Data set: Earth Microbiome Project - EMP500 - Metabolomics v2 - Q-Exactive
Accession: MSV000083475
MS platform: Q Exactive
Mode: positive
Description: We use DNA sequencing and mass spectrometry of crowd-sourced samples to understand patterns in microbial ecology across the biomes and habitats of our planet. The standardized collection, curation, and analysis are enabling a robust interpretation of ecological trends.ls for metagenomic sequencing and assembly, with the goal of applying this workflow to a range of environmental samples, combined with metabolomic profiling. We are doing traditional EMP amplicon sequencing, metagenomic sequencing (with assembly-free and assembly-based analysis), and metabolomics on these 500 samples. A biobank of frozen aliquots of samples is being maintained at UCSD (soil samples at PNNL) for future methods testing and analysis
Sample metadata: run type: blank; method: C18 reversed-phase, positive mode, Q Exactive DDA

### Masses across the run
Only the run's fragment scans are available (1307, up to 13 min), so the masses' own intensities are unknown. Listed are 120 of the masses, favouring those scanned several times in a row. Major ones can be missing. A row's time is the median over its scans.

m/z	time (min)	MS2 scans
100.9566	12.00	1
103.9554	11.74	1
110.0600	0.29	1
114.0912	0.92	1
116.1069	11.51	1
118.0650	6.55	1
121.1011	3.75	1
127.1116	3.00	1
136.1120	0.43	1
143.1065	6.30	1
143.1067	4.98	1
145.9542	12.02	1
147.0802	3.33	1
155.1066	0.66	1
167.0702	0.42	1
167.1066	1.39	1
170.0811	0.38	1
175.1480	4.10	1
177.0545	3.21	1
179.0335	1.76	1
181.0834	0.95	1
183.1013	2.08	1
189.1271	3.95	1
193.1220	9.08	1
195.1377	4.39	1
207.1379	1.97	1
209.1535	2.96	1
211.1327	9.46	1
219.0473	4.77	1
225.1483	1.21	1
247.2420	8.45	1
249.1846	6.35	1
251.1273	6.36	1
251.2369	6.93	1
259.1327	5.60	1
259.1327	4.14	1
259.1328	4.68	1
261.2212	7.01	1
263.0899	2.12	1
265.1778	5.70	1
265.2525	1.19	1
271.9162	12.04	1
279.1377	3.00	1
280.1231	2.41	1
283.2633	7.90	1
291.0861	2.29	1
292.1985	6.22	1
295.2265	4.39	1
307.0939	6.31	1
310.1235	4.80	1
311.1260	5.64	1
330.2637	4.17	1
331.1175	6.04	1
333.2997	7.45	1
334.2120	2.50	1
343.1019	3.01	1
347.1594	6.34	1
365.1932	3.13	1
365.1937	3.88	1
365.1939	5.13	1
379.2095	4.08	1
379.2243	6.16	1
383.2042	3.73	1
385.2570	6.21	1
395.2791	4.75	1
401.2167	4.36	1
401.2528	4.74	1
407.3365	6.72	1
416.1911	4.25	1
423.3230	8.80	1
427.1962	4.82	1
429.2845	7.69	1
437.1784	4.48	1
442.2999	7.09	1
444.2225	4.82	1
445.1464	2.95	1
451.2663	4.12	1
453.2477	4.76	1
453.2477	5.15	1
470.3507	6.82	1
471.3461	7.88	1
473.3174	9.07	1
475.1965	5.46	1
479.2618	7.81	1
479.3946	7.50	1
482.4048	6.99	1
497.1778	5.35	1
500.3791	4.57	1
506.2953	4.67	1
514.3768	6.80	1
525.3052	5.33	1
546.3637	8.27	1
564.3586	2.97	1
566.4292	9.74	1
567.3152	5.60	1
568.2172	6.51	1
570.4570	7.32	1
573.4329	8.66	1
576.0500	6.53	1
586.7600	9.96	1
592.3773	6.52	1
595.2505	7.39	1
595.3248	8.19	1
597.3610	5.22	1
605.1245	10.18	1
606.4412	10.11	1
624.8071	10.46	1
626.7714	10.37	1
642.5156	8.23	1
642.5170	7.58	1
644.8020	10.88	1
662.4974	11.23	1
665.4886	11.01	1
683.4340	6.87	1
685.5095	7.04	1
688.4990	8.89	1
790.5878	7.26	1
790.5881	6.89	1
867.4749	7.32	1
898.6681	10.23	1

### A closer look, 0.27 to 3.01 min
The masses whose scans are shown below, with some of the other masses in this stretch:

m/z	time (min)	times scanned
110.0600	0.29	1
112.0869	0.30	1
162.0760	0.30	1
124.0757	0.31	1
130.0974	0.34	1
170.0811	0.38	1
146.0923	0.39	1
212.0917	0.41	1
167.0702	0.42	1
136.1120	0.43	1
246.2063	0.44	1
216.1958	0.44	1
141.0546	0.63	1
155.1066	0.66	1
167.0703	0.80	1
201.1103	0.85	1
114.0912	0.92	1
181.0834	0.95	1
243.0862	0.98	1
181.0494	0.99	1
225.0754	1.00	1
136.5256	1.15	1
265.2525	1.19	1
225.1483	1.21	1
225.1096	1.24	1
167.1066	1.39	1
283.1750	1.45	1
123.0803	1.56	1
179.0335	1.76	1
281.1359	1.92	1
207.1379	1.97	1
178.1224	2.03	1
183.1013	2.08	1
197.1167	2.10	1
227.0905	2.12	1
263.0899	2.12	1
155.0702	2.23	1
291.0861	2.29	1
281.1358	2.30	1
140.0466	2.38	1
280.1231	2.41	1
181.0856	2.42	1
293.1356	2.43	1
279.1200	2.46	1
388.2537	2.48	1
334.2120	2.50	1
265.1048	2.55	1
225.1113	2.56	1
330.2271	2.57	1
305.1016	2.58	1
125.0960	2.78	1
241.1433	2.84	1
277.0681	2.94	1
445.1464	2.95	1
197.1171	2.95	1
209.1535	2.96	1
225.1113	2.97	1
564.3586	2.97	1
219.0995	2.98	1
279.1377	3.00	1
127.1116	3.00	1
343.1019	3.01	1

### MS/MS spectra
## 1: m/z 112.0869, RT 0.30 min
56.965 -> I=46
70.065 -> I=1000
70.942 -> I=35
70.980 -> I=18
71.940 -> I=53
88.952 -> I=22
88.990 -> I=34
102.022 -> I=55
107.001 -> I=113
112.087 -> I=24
Composition C5H10N3+; not identified further.
Peaks:
112.087: C5H10N3+ (precursor)
70.065: C4H8N+ loss of CH2N2
Chance of each structure for C5H9N3 [M+H]+:
0.47 2,5-dihydropyrrole-1-carboximidamide, N=C(N)N1CC=CC1
0.17 pyrrolidin-2-ylcyanamide, N#CNC1CCCN1
0.36 not listed

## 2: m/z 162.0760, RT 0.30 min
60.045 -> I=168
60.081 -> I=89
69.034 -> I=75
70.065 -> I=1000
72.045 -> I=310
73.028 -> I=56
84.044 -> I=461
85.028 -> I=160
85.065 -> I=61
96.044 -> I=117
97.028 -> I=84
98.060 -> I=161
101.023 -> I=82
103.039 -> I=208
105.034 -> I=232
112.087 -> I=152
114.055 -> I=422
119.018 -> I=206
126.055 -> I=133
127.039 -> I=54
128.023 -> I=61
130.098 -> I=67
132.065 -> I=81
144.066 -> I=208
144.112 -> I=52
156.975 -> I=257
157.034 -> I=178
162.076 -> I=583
Composition C6H12NO4+; not identified further.
Peaks:
162.076: C6H12NO4+ (precursor)
144.066: C6H10NO3+ loss of H2O
132.065: C5H10NO3+ loss of CH2O
127.039: C6H7O3+ loss of H2O + NH3
126.055: C6H8NO2+ loss of 2 H2O
114.055: C5H8NO2+ loss of CH4O2
103.039: C4H7O3+ loss of C2H5NO
101.023: C4H5O3+ loss of C2H7NO
98.060: C5H8NO+ loss of CH2O2 + H2O
97.028: C5H5O2+
96.044: C5H6NO+
85.065: C5H9O+ loss of CH3NO3
85.028: C4H5O2+ loss of C2H7NO2
84.044: C4H6NO+ loss of C2H6O3
73.028: C3H5O2+ loss of C3H7NO2
72.045: C3H6NO+ loss of C3H6O3
70.065: C4H8N+ loss of C2H4O4
69.034: C4H5O+ loss of C2H7NO3
60.081: C3H10N+
60.045: C2H6NO+

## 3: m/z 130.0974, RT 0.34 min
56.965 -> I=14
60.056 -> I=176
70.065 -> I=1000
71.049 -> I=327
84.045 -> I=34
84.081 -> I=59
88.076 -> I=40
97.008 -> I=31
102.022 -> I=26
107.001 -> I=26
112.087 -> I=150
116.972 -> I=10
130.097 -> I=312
Composition C5H12N3O+; not identified further.
Peaks:
130.097: C5H12N3O+ (precursor)
112.087: C5H10N3+ loss of H2O
88.076: C4H10NO+ loss of CH2N2
71.049: C4H7O+ loss of CH5N3
70.065: C4H8N+ loss of CH4N2O

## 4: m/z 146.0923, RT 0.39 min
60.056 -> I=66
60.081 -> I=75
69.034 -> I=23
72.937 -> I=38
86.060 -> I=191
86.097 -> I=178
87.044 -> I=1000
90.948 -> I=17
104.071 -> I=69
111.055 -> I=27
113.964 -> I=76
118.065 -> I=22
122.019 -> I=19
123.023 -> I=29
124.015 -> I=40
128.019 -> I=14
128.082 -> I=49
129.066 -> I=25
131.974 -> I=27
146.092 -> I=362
Level 3: C5H11N3O2 | [M+H]+ | 4-guanidinobutanoic acid or isomer | NC(N)=NCCCC(=O)O. (Carboxylic acids and derivatives).
Peaks:
146.092: C5H12N3O2+ (precursor)
129.066: C5H9N2O2+ loss of NH3
128.082: C5H10N3O+ loss of H2O
111.055: C5H7N2O+ loss of H2O + NH3
104.071: C4H10NO2+ loss of CH2N2
87.044: C4H7O2+ loss of CH5N3
86.060: C4H8NO+ loss of CH4N2O
69.034: C4H5O+ loss of CH7N3O
60.081: C3H10N+ loss of C2H2N2O2

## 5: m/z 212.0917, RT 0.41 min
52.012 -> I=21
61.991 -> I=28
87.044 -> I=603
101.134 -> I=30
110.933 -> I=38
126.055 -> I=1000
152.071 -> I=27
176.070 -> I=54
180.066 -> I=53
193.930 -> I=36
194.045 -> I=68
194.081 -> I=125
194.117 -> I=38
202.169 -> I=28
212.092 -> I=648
Ion C10H14NO4+, likely [M+H]+ of C10H13NO4; structure open.
Peaks:
212.092: C10H14NO4+ (precursor)
194.081: C10H12NO3+ loss of H2O
180.066: C9H10NO3+ loss of CH4O
176.070: C10H10NO2+ loss of 2 H2O
126.055: C6H8NO2+ loss of C4H6O2
87.044: C4H7O2+
Chance of each structure for C10H13NO4 [M+H]+:
0.12 4-(3-hydroxy-2-methyl-4-oxo-1-pyridinyl)butanoic acid, Cc1c(O)c(=O)ccn1CCCC(=O)O
0.04 4-[5-hydroxy-2-(hydroxymethyl)pyridin-1-ium-1-yl]butanoate, O=C([O-])CCC[n+]1cc(O)ccc1CO
0.84 not listed

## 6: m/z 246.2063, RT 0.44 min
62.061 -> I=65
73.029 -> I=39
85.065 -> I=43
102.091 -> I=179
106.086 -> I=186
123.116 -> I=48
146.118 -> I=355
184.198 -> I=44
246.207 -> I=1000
Ion C13H28NO3+, likely [M+H]+ of C13H27NO3; structure open.
Peaks:
246.207: C13H28NO3+ (precursor)
146.118: C7H16NO2+
123.116: C9H15+
106.086: C4H12NO2+
102.091: C5H12NO+
85.065: C5H9O+
73.029: C3H5O2+
62.061: C2H8NO+
Chance of each structure for C13H27NO3 [M+H]+:
0.18 CC1(C)CC(O)CC(C)(C)N1CCOCCO (in silico)
0.05 CC1(C)CC(OCCO)CC(C)(C)N1CCO
0.03 CC(C)(O)CON1C(C)(C)CC(O)CC1(C)C
0.74 not listed

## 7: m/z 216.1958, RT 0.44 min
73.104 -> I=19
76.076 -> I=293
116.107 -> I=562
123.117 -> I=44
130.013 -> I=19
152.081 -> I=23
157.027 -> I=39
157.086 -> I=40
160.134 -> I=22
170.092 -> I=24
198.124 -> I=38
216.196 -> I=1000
Ion C12H26NO2+, likely [M+H]+ of C12H25NO2; structure open.
Peaks:
216.196: C12H26NO2+ (precursor)
123.117: C9H15+
116.107: C6H14NO+
76.076: C3H10NO+

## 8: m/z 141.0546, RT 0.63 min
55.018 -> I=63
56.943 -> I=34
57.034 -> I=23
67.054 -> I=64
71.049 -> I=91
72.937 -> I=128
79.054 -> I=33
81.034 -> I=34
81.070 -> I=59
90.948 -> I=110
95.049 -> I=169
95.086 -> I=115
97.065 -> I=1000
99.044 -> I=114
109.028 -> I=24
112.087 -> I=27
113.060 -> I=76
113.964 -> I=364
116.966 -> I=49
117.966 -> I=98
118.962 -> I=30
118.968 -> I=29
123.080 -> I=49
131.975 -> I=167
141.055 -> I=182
Ion C7H9O3+, likely [M+H]+ of C7H8O3; structure open.
Peaks:
141.055: C7H9O3+ (precursor)
113.060: C6H9O2+ loss of CO
99.044: C5H7O2+ loss of C2H2O
97.065: C6H9O+ loss of CO2
95.049: C6H7O+ loss of CH2O2
71.049: C4H7O+ loss of C3H2O2
67.054: C5H7+ loss of C2H2O3
55.018: C3H3O+ loss of C4H6O2

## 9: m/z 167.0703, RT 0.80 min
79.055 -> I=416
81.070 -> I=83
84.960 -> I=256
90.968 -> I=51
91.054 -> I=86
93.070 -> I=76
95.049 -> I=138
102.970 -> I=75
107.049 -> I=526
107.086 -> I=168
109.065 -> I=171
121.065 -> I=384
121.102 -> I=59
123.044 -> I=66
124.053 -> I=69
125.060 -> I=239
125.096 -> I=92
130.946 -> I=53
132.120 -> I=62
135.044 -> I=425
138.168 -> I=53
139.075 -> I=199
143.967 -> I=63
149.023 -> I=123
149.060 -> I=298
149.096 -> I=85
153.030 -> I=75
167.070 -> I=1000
Composition C9H11O3+; not identified further.
Peaks:
167.070: C9H11O3+ (precursor)
149.060: C9H9O2+ loss of H2O
139.075: C8H11O2+ loss of CO
135.044: C8H7O2+ loss of CH4O
125.060: C7H9O2+ loss of C2H2O
124.053: C7H8O2+•
123.044: C7H7O2+ loss of C2H4O
121.065: C8H9O+ loss of CH2O2
109.065: C7H9O+ loss of C2H2O2
107.049: C7H7O+ loss of C2H4O2
95.049: C6H7O+ loss of C3H4O2
93.070: C7H9+ loss of C2H2O3
91.054: C7H7+ loss of C2H4O3
81.070: C6H9+ loss of C3H2O3
79.055: C6H7+ loss of C3H4O3

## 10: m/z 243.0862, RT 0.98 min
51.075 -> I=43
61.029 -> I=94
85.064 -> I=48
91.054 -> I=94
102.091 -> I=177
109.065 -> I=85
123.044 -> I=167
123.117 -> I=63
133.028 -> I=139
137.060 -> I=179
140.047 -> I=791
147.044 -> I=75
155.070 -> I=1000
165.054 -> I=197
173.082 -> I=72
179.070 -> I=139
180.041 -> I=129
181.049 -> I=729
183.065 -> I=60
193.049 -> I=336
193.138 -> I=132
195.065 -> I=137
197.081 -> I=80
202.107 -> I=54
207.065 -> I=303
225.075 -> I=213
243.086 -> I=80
Ion C11H15O6+, likely [M+H]+ of C11H14O6; structure open. Class: Organooxygen compounds.
Peaks:
243.086: C11H15O6+ (precursor)
225.075: C11H13O5+ loss of H2O
207.065: C11H11O4+ loss of 2 H2O
197.081: C10H13O4+ loss of CH2O2
195.065: C10H11O4+ loss of CH4O2
193.049: C10H9O4+
183.065: C9H11O4+ loss of C2H4O2
181.049: C9H9O4+ loss of C2H6O2
180.041: C9H8O4+•
179.070: C10H11O3+ loss of CH2O2 + H2O
173.082: C8H13O4+ loss of C3H2O2
165.054: C9H9O3+ loss of C2H6O3
155.070: C8H11O3+ loss of C3H4O3
147.044: C9H7O2+
140.047: C7H8O3+•
137.060: C8H9O2+
133.028: C8H5O2+
123.044: C7H7O2+
109.065: C7H9O+
91.054: C7H7+
85.064: C5H9O+
61.029: C2H5O2+
Chance of each structure for C11H14O6 [M+H]+:
0.48 2,3-dihydroxy-1-(4-hydroxy-3,5-dimethoxyphenyl)propan-1-one, COc1cc(C(=O)C(O)CO)cc(OC)c1O
0.04 methyl 2-hydroxy-2-(4-hydroxy-3,5-dimethoxyphenyl)acetate, COC(=O)C(O)c1cc(OC)c(O)c(OC)c1
0.48 not listed

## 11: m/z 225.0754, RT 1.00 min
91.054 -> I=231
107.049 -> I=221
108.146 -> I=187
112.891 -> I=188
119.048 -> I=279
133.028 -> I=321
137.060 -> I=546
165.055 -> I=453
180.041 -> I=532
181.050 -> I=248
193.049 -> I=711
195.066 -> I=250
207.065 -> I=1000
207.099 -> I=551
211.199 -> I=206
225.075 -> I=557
Appears at about the same time as scan 10, and together they fit one molecule, C11H14O6, as [M+H]+ there and [M+H-H2O]+ here. The ion is then C11H13O5+.
Peaks:
225.075: C11H13O5+ (precursor)
207.065: C11H11O4+ loss of H2O
193.049: C10H9O4+ loss of CH4O
181.050: C9H9O4+ loss of C2H4O
180.041: C9H8O4+•
165.055: C9H9O3+ loss of C2H4O2
137.060: C8H9O2+ loss of C3H4O3
133.028: C8H5O2+ loss of C3H8O3
119.048: C8H7O+
107.049: C7H7O+
91.054: C7H7+

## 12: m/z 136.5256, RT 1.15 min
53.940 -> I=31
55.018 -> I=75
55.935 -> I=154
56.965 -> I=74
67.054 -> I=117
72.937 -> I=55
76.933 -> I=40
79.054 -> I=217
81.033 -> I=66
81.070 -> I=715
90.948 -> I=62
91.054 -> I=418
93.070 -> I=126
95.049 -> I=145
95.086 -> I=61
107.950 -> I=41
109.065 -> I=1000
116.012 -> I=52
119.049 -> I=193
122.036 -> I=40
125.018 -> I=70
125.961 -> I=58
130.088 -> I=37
Unassigned.

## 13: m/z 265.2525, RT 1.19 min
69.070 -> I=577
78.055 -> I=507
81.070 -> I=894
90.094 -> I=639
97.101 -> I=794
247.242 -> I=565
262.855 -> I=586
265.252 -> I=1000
Composition C18H33O+; not identified further.
Peaks:
265.252: C18H33O+ (precursor)
247.242: C18H31+ loss of H2O
97.101: C7H13+
81.070: C6H9+
69.070: C5H9+

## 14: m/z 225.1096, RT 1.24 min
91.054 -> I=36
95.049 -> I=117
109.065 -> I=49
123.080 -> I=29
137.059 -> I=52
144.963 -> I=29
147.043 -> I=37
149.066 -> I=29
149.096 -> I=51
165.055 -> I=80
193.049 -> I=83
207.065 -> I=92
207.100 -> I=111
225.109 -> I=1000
Ion C10H18NaO4+, likely [M+Na]+ of C10H18O4; structure open.
Peaks:
225.109: C10H18NaO4+ (precursor)
207.100: C10H16NaO3+ loss of H2O
149.096: C10H13O+
137.059: C8H9O2+
123.080: C8H11O+
109.065: C7H9O+
95.049: C6H7O+
91.054: C7H7+
Chance of each structure for C10H18O4 [M+Na]+:
0.15 Sebacic acid, O=C(O)CCCCCCCCC(=O)O
0.85 not listed

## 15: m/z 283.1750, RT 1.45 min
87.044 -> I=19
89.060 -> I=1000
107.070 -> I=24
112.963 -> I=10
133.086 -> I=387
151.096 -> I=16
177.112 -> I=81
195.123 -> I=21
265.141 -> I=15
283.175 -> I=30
Level 2: Hexaethylene glycol | C12H26O7 | [M+H]+ | OCCOCCOCCOCCOCCOCCO.
Peaks:
283.175: C12H27O7+ (precursor)
195.123: C8H19O5+ (*OCCOCCOCCOCCO)
177.112: C8H17O4+ (*CCOCCOCCOCCO)
151.096: C6H15O4+ (*OCCOCCOCCO)
133.086: C6H13O3+ (*CCOCCOCCO)
89.060: C4H9O2+ (*CCOCCO)
87.044: C4H7O2+

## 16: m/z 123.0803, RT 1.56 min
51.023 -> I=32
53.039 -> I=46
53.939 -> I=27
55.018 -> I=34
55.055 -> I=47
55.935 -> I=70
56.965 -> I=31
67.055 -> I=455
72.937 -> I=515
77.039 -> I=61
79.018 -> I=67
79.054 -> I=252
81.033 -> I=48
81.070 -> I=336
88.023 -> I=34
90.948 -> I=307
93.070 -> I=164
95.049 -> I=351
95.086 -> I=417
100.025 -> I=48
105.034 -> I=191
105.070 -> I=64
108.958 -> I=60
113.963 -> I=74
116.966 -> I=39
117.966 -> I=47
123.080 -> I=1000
Composition C8H11O+; not identified further.
Peaks:
123.080: C8H11O+ (precursor)
105.070: C8H9+ loss of H2O
95.086: C7H11+ loss of CO
95.049: C6H7O+ loss of C2H4
93.070: C7H9+ loss of CH2O
81.070: C6H9+ loss of C2H2O
81.033: C5H5O+ loss of C3H6
79.054: C6H7+ loss of C2H4O
79.018: C5H3O+ loss of C3H8
77.039: C6H5+ loss of C2H6O
67.055: C5H7+ loss of C3H4O
55.055: C4H7+ loss of C4H4O
55.018: C3H3O+ loss of C5H8
53.039: C4H5+ loss of C4H6O
51.023: C4H3+ loss of C4H8O

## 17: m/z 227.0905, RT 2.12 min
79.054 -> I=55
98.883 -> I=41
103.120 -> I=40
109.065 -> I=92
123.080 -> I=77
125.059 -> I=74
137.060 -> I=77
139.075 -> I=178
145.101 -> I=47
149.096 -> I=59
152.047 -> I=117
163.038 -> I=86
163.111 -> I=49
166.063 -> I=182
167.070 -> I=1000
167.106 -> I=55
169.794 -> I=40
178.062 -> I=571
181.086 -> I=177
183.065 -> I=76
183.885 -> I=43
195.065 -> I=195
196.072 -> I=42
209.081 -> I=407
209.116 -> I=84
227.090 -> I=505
Ion C11H15O5+, likely [M+H]+ of C11H14O5; structure open.
Peaks:
227.090: C11H15O5+ (precursor)
209.081: C11H13O4+ loss of H2O
195.065: C10H11O4+ loss of CH4O
183.065: C9H11O4+ loss of C2H4O
181.086: C10H13O3+ loss of CH2O2
178.062: C10H10O3+•
167.070: C9H11O3+ loss of C2H4O2
166.063: C9H10O3+•
163.038: C9H7O3+
152.047: C8H8O3+•
149.096: C10H13O+ loss of CH2O4
139.075: C8H11O2+ loss of C3H4O3
137.060: C8H9O2+ loss of C3H6O3
125.059: C7H9O2+
123.080: C8H11O+
109.065: C7H9O+
79.054: C6H7+

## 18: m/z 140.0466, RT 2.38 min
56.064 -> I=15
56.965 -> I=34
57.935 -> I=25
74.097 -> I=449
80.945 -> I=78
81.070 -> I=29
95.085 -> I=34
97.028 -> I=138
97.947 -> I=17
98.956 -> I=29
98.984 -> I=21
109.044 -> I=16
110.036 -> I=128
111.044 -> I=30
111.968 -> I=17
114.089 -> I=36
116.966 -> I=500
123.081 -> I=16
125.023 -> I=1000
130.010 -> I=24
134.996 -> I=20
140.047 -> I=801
Precursor loses CH2O to 110.036. Low-mass fragments fit 125.023 C6H5O3+, 97.028 C5H5O2+.

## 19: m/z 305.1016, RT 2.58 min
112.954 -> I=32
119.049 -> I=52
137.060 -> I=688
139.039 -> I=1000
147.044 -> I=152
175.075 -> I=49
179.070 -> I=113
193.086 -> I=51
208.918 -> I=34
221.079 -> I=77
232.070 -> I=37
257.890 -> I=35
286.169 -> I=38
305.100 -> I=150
[M+H]+ of C16H16O6; best candidate, uncertain: Symplocosidin, COc1cc(C2Oc3cc(O)cc(O)c3CC2O)ccc1O. Class: Flavonoids.
Peaks:
305.100: C16H17O6+ (precursor)
193.086: C11H13O3+
179.070: C10H11O3+
175.075: C11H11O2+
147.044: C9H7O2+
139.039: C7H7O3+
137.060: C8H9O2+
119.049: C8H7O+
Chance of each structure for C16H16O6 [M+H]+:
0.58 Symplocosidin, COc1cc(C2Oc3cc(O)cc(O)c3CC2O)ccc1O
0.10 4'-O-Methylcatechin, COc1ccc(C2Oc3cc(O)cc(O)c3CC2O)cc1O
0.32 not listed

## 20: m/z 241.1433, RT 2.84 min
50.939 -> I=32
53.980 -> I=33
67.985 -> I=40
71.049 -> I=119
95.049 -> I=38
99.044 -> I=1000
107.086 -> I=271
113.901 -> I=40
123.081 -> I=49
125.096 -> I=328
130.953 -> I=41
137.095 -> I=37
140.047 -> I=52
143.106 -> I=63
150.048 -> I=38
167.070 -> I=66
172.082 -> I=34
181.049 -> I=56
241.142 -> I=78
Ion C13H21O4+, likely [M+H]+ of C13H20O4; structure open.
Peaks:
241.142: C13H21O4+ (precursor)
167.070: C9H11O3+ loss of C4H10O
143.106: C8H15O2+ loss of C5H6O2
125.096: C8H13O+
123.081: C8H11O+
107.086: C8H11+
99.044: C5H7O2+
71.049: C4H7O+
Chance of each structure for C13H20O4 [M+H]+:
0.09 6,6-dimethylundecane-2,5,7,10-tetrone, CC(=O)CCC(=O)C(C)(C)C(=O)CCC(C)=O (in silico)
0.05 tridecane-2,5,9,12-tetrone, CC(=O)CCC(=O)CCCC(=O)CCC(C)=O
0.03 tridecane-2,5,8,12-tetrone, CC(=O)CCCC(=O)CCC(=O)CCC(C)=O
0.83 not listed

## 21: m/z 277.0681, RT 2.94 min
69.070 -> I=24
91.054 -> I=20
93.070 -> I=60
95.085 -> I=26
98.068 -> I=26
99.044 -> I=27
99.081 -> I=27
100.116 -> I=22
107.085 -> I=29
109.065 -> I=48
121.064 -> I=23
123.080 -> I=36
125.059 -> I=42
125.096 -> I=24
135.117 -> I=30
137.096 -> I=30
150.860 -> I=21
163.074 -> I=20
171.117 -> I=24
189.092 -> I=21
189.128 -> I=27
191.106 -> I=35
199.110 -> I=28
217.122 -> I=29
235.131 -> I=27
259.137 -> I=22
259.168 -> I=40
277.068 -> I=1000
Tentative composition C12H14NaO6+.
Peaks:
277.068: C12H14NaO6+ (precursor)
137.096: C9H13O+
125.096: C8H13O+
125.059: C7H9O2+
123.080: C8H11O+
121.064: C8H9O+
109.065: C7H9O+
107.085: C8H11+
99.081: C6H11O+
99.044: C5H7O2+
95.085: C7H11+
93.070: C7H9+
91.054: C7H7+
69.070: C5H9+

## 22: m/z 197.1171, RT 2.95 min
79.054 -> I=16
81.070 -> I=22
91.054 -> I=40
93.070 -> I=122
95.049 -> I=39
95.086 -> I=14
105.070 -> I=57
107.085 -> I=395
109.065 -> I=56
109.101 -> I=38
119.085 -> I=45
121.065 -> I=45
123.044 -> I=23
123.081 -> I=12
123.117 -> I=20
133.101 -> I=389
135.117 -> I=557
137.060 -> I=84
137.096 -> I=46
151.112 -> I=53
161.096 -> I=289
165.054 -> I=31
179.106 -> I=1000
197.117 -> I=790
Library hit: Loliolide; C11H16O3; [M+H]+; CC1(C)CC(O)CC2(C)OC(=O)C=C12.
Peaks:
197.117: C11H17O3+ (precursor)
179.106: C11H15O2+ loss of H2O
161.096: C11H13O+ loss of 2 H2O
151.112: C10H15O+ loss of CH2O2
137.096: C9H13O+ loss of C2H4O2
137.060: C8H9O2+ loss of C3H8O
135.117: C10H15+ loss of CH2O3
133.101: C10H13+ loss of CH2O2 + H2O
123.117: C9H15+ loss of C2H2O3
123.081: C8H11O+ loss of C3H6O2
123.044: C7H7O2+ loss of C4H10O
121.065: C8H9O+ loss of C3H8O2
119.085: C9H11+ loss of C2H6O3
109.101: C8H13+ loss of C3H4O3
109.065: C7H9O+ loss of C4H8O2
107.085: C8H11+ loss of C3H6O3
105.070: C8H9+ loss of C3H8O3
95.086: C7H11+
95.049: C6H7O+
93.070: C7H9+
91.054: C7H7+
81.070: C6H9+
79.054: C6H7+

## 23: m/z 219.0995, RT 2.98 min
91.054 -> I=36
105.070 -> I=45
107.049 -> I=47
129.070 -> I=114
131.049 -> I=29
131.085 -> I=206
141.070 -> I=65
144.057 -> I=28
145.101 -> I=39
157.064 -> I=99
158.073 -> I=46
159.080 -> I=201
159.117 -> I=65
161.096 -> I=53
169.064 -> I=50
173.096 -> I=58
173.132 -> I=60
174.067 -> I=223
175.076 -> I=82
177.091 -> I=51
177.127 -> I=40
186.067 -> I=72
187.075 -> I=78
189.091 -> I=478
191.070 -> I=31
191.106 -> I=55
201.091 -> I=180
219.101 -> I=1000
Elutes with scan 22, and the two masses fit one molecule, C11H16O3, as [M+H]+ there and [M+Na]+ here. From this scan alone: Low-mass fragments fit 145.101 C11H13+, 131.085 C10H11+, 129.070 C10H9+, 107.049 C7H7O+, 105.070 C8H9+, 91.054 C7H7+.

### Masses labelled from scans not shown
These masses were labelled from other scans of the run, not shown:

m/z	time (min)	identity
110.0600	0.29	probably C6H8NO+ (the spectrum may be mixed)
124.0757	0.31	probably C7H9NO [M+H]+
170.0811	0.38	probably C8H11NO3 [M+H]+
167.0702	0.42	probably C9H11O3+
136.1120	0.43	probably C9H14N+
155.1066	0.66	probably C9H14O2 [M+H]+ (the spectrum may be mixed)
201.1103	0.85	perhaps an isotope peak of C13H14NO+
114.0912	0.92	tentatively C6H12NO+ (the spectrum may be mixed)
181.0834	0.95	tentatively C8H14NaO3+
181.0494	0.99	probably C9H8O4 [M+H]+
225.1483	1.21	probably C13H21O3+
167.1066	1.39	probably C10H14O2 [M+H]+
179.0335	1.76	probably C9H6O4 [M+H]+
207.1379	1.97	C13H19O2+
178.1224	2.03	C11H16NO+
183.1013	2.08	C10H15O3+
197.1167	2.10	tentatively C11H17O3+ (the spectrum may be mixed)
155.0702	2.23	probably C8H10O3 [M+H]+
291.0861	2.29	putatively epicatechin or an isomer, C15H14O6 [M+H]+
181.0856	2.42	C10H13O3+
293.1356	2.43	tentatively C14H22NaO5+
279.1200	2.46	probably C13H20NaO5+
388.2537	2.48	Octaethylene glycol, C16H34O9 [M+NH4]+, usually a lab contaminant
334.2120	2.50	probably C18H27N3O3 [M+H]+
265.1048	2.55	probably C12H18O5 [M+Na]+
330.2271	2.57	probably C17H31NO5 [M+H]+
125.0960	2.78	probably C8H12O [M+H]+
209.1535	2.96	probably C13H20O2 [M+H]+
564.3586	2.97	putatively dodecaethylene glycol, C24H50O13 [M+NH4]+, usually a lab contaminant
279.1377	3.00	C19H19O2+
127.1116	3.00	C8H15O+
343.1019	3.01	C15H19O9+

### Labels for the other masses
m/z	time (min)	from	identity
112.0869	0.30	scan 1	C5H10N3+
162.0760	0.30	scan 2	C6H12NO4+
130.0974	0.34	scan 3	C5H12N3O+
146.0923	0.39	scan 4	tentatively 4-guanidinobutanoic acid or an isomer, C5H11N3O2 [M+H]+
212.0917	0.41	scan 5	probably C10H13NO4 [M+H]+
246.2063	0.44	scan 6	probably C13H27NO3 [M+H]+
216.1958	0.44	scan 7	probably C12H25NO2 [M+H]+
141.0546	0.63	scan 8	probably C7H8O3 [M+H]+
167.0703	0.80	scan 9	C9H11O3+
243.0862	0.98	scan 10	probably C11H14O6 [M+H]+
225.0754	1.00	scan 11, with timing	probably [M+H-H2O]+ of the molecule that gives 243.0862 (C11H14O6)
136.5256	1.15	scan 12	unknown
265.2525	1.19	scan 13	C18H33O+
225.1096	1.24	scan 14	probably C10H18O4 [M+Na]+
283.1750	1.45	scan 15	putatively Hexaethylene glycol, C12H26O7 [M+H]+, usually a lab contaminant
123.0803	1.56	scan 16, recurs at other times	C8H11O+ (perhaps background, or a peak's tail)
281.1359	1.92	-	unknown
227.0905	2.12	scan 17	probably C11H14O5 [M+H]+
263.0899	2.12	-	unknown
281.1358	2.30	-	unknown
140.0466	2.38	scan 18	unknown
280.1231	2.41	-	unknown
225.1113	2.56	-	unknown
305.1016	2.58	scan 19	tentatively Symplocosidin, C16H16O6 [M+H]+
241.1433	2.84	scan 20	probably C13H20O4 [M+H]+
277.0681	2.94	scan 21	tentatively C12H14NaO6+
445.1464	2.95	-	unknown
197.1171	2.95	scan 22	putatively Loliolide, C11H16O3 [M+H]+
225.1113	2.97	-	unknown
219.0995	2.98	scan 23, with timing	probably [M+Na]+ of the molecule that gives 197.1171 (putatively Loliolide)

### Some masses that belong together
- At 0.98 min, 2 masses probably come from one molecule, C11H14O6: 243.0862 [M+H]+ and 225.0754 [M+H-H2O]+.
- At 2.95 min, 2 masses probably come from one molecule, putatively Loliolide (C11H16O3): 197.1171 [M+H]+ and 219.0995 [M+Na]+.